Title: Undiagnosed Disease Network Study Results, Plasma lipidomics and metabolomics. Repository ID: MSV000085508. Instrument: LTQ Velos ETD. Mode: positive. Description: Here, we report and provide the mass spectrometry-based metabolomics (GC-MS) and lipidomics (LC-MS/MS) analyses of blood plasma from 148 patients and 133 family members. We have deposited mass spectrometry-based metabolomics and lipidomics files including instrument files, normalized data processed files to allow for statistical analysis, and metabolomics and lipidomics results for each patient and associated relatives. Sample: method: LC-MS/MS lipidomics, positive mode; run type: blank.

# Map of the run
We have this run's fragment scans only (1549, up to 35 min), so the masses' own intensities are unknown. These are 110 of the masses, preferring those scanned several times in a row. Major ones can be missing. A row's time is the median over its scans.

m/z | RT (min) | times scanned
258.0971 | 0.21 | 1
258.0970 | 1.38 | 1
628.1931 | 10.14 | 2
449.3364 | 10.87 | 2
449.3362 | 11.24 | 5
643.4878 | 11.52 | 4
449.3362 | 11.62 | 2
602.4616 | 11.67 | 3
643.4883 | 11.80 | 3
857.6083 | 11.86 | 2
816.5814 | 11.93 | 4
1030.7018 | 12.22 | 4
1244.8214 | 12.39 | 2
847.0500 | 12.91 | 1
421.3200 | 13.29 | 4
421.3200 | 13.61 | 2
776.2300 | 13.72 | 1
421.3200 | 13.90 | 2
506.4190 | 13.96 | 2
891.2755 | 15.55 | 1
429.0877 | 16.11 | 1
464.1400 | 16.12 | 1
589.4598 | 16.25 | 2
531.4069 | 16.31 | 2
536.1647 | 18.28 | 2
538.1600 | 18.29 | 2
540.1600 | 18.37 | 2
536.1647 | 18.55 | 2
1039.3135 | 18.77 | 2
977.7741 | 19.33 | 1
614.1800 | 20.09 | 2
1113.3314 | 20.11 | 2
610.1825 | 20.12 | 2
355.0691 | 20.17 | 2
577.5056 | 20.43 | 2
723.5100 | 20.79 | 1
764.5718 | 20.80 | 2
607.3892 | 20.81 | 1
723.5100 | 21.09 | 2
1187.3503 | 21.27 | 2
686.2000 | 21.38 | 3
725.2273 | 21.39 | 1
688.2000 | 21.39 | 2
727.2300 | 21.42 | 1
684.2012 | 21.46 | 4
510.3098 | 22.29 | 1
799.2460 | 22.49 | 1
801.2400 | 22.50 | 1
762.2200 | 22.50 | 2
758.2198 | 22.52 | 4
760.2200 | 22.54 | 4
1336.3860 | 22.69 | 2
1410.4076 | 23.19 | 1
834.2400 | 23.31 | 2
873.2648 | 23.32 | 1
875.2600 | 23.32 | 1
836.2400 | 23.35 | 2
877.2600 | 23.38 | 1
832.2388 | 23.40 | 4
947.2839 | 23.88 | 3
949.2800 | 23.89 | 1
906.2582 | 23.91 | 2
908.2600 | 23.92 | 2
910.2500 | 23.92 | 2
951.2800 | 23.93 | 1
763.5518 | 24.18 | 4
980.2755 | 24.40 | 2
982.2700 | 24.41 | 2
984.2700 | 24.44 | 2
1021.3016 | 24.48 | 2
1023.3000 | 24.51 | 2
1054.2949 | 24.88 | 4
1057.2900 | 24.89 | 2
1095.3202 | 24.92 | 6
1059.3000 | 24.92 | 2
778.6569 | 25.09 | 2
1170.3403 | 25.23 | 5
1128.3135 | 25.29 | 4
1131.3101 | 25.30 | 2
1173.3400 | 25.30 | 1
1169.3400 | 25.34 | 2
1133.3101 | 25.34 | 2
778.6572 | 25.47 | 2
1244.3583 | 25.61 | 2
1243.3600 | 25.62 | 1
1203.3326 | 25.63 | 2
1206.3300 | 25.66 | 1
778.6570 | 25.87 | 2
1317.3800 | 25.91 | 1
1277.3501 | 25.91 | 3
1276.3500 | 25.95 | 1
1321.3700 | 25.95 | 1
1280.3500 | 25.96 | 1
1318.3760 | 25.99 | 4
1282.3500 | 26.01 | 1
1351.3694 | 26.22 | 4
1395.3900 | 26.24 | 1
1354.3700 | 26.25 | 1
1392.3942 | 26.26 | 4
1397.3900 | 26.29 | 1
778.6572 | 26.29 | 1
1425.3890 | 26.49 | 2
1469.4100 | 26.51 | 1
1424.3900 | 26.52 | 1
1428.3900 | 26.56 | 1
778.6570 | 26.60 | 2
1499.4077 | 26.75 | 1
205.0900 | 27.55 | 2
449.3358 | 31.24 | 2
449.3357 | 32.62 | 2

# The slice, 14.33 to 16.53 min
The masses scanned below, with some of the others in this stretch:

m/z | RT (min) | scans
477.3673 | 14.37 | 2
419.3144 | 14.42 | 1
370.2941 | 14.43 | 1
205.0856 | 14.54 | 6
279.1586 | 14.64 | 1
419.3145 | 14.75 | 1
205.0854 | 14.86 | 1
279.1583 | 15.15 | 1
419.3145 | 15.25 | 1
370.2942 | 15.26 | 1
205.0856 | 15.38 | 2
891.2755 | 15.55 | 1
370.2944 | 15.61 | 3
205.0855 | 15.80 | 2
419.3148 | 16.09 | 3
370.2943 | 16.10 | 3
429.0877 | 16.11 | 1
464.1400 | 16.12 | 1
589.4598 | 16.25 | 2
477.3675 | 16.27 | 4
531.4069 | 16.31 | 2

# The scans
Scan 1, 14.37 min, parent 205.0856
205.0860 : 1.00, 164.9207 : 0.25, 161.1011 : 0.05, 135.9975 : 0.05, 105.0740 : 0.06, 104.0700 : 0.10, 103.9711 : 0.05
Ion formula probably C12H13O3+. This scan alone may not settle the call.

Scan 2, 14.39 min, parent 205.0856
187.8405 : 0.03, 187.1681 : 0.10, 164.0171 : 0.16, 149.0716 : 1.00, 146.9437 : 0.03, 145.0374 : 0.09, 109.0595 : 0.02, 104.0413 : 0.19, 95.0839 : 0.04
Ion formula probably C12H13O3+. This scan alone may not settle the call. Much of the strong signal is not assigned to this ion.

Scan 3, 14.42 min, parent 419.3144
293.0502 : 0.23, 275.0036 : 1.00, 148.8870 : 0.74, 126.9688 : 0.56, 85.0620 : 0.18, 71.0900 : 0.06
The ion is C26H43O4+. This scan alone may not settle the call. Much of the strong signal is not assigned to this ion.

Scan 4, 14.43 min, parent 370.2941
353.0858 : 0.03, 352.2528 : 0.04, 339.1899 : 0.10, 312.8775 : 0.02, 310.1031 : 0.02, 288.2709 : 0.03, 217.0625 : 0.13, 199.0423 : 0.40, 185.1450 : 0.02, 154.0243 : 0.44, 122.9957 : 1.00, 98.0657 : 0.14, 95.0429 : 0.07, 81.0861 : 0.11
Ion formula probably C21H40NO4+.

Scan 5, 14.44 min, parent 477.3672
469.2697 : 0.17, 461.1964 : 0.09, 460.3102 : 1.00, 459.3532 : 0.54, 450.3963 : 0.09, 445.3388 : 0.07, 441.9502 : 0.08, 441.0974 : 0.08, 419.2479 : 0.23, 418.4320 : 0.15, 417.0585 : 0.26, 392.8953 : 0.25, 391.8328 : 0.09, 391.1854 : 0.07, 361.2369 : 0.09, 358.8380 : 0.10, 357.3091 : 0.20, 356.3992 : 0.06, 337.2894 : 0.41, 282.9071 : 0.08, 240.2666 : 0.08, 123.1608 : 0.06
Ion formula probably C28H49N2O4+. This scan alone may not settle the call.

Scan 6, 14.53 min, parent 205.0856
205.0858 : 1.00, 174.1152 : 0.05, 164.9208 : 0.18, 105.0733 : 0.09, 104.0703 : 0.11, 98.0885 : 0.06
Ion formula probably C12H13O3+. This scan alone may not settle the call.

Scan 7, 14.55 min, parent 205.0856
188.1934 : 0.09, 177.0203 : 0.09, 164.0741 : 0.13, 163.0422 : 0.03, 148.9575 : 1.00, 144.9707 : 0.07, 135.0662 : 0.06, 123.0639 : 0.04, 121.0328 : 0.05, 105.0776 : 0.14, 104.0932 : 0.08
Ion formula probably C12H13O3+. This scan alone may not settle the call. Much of the strong signal is not assigned to this ion.

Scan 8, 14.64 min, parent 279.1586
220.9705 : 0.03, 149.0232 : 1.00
Ion C16H23O4+, likely [M+H]+ of C16H22O4; structure open. Likely class: Benzene and substituted derivatives.
Chance of each structure for C16H22O4 [M+H]+:
- Diisobutyl phthalate, CC(C)COC(=O)c1ccccc1C(=O)OCC(C)C: 0.19
- Octyl hydrogen phthalate, CCCCCCCCOC(=O)c1ccccc1C(=O)O: 0.07
- Dibutyl phthalate, CCCCOC(=O)c1ccccc1C(=O)OCCCC: 0.06
- 2-Methyl butyl propyl phthalate, CCCOC(=O)c1ccccc1C(=O)OCC(C)CC: 0.03
- not listed: 0.65
Peak assignments:
- 149.0232: C8H5O3+

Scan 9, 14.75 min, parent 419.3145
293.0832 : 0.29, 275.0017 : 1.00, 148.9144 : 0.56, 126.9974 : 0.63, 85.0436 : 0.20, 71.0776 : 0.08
The ion is C26H43O4+. This scan alone may not settle the call. Much of the strong signal is not assigned to this ion.

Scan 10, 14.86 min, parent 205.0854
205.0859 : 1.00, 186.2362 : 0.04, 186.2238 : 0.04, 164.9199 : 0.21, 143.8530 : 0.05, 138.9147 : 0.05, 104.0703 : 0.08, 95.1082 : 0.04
Ion formula probably C12H13O3+. This scan alone may not settle the call.

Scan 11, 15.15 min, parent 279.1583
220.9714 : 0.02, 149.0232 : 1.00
Ion C16H23O4+, likely [M+H]+ of C16H22O4; structure open. Likely class: Benzene and substituted derivatives.
Peak assignments:
- 149.0232: C8H5O3+

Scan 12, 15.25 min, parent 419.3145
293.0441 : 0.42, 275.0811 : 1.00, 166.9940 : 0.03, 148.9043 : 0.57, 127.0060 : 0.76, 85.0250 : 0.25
The ion is C26H43O4+. This scan alone may not settle the call. Much of the strong signal is not assigned to this ion.

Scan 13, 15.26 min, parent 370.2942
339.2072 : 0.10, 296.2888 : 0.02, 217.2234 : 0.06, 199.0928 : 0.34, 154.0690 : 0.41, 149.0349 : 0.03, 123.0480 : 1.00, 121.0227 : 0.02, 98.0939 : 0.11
Ion formula probably C21H40NO4+. This scan alone may not settle the call. Much of the strong signal is not assigned to this ion.

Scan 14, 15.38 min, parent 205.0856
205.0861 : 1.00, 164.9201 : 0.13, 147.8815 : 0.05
Ion formula probably C12H13O3+. This scan alone may not settle the call.

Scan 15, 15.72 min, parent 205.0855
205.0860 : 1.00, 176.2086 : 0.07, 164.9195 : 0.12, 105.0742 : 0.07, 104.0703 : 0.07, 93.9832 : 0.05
Ion formula probably C12H13O3+. This scan alone may not settle the call.

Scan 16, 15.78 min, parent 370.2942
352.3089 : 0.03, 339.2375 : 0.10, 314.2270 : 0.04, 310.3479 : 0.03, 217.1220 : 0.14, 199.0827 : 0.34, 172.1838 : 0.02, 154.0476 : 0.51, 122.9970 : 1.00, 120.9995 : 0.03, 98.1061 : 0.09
Ion formula probably C21H40NO4+. This scan alone may not settle the call. Much of the strong signal is not assigned to this ion.

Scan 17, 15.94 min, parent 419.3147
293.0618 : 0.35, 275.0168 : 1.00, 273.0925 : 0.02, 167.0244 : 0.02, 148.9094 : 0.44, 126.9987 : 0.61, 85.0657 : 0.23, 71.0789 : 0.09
The ion is C26H43O4+. This scan alone may not settle the call. Much of the strong signal is not assigned to this ion.

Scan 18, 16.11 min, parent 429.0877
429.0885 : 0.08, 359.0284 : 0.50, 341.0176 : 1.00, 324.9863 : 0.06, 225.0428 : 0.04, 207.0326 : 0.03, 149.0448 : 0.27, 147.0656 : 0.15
Likely siloxane background ion.

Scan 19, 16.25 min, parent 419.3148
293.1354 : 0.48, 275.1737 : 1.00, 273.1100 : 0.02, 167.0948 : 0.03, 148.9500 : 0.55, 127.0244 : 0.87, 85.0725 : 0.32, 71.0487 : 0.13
Ion formula probably C26H43O4+. This scan alone may not settle the call. Much of the strong signal is not assigned to this ion.

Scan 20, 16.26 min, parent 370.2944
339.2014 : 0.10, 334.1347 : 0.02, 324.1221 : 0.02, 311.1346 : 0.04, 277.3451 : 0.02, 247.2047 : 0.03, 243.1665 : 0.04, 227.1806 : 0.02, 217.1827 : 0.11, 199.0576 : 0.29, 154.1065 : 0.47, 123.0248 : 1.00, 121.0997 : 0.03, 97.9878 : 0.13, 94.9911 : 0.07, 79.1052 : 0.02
The ion is C21H40NO4+. This scan alone may not settle the call. Much of the strong signal is not assigned to this ion.

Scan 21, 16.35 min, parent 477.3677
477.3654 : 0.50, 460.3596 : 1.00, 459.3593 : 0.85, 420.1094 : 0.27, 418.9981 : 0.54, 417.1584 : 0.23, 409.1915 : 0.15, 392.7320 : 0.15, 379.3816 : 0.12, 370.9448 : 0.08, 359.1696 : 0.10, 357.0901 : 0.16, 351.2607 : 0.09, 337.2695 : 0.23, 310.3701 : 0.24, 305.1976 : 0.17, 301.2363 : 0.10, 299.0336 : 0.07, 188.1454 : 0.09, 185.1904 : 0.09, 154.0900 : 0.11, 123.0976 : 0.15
Ion formula probably C28H49N2O4+. Much of the strong signal is not assigned to this ion.

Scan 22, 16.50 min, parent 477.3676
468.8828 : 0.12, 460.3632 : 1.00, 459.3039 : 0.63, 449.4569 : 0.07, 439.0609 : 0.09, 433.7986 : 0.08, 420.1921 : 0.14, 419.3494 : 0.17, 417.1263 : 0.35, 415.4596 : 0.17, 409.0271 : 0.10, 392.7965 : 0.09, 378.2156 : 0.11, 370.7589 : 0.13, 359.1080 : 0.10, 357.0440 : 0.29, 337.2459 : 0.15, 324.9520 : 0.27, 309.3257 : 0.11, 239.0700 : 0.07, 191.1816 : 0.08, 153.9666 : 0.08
Ion formula probably C28H49N2O4+. Much of the strong signal is not assigned to this ion.

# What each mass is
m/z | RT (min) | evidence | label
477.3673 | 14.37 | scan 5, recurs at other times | tentatively C28H49N2O4+ (perhaps background, or a peak's tail)
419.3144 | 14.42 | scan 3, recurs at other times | probably C26H43O4+ (the spectrum may be mixed) (perhaps background, or a peak's tail)
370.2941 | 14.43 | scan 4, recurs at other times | tentatively C21H40NO4+ (perhaps background, or a peak's tail)
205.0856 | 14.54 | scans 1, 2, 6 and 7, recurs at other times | tentatively C12H13O3+ (perhaps background, or a peak's tail)
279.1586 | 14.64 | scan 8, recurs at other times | probably C16H22O4 [M+H]+ (perhaps background, or a peak's tail)
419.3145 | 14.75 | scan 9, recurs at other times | probably C26H43O4+ (the spectrum may be mixed) (perhaps background, or a peak's tail)
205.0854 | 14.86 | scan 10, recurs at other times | tentatively C12H13O3+ (perhaps background, or a peak's tail)
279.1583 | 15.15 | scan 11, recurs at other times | probably C16H22O4 [M+H]+ (perhaps background, or a peak's tail)
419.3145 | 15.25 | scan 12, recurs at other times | probably C26H43O4+ (the spectrum may be mixed) (perhaps background, or a peak's tail)
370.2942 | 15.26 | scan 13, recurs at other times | tentatively C21H40NO4+ (the spectrum may be mixed) (perhaps background, or a peak's tail)
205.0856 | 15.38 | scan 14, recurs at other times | tentatively C12H13O3+ (perhaps background, or a peak's tail)
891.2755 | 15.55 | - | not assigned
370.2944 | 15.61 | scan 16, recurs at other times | tentatively C21H40NO4+ (the spectrum may be mixed) (perhaps background, or a peak's tail)
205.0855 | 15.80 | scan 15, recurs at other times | tentatively C12H13O3+ (perhaps background, or a peak's tail)
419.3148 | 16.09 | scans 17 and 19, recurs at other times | probably C26H43O4+ (the spectrum may be mixed) (perhaps background, or a peak's tail)
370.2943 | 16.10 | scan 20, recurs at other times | probably C21H40NO4+ (the spectrum may be mixed) (perhaps background, or a peak's tail)
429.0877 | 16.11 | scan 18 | probably a siloxane background ion
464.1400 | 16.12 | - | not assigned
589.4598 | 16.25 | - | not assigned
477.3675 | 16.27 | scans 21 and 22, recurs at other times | tentatively C28H49N2O4+ (the spectrum may be mixed) (perhaps background, or a peak's tail)
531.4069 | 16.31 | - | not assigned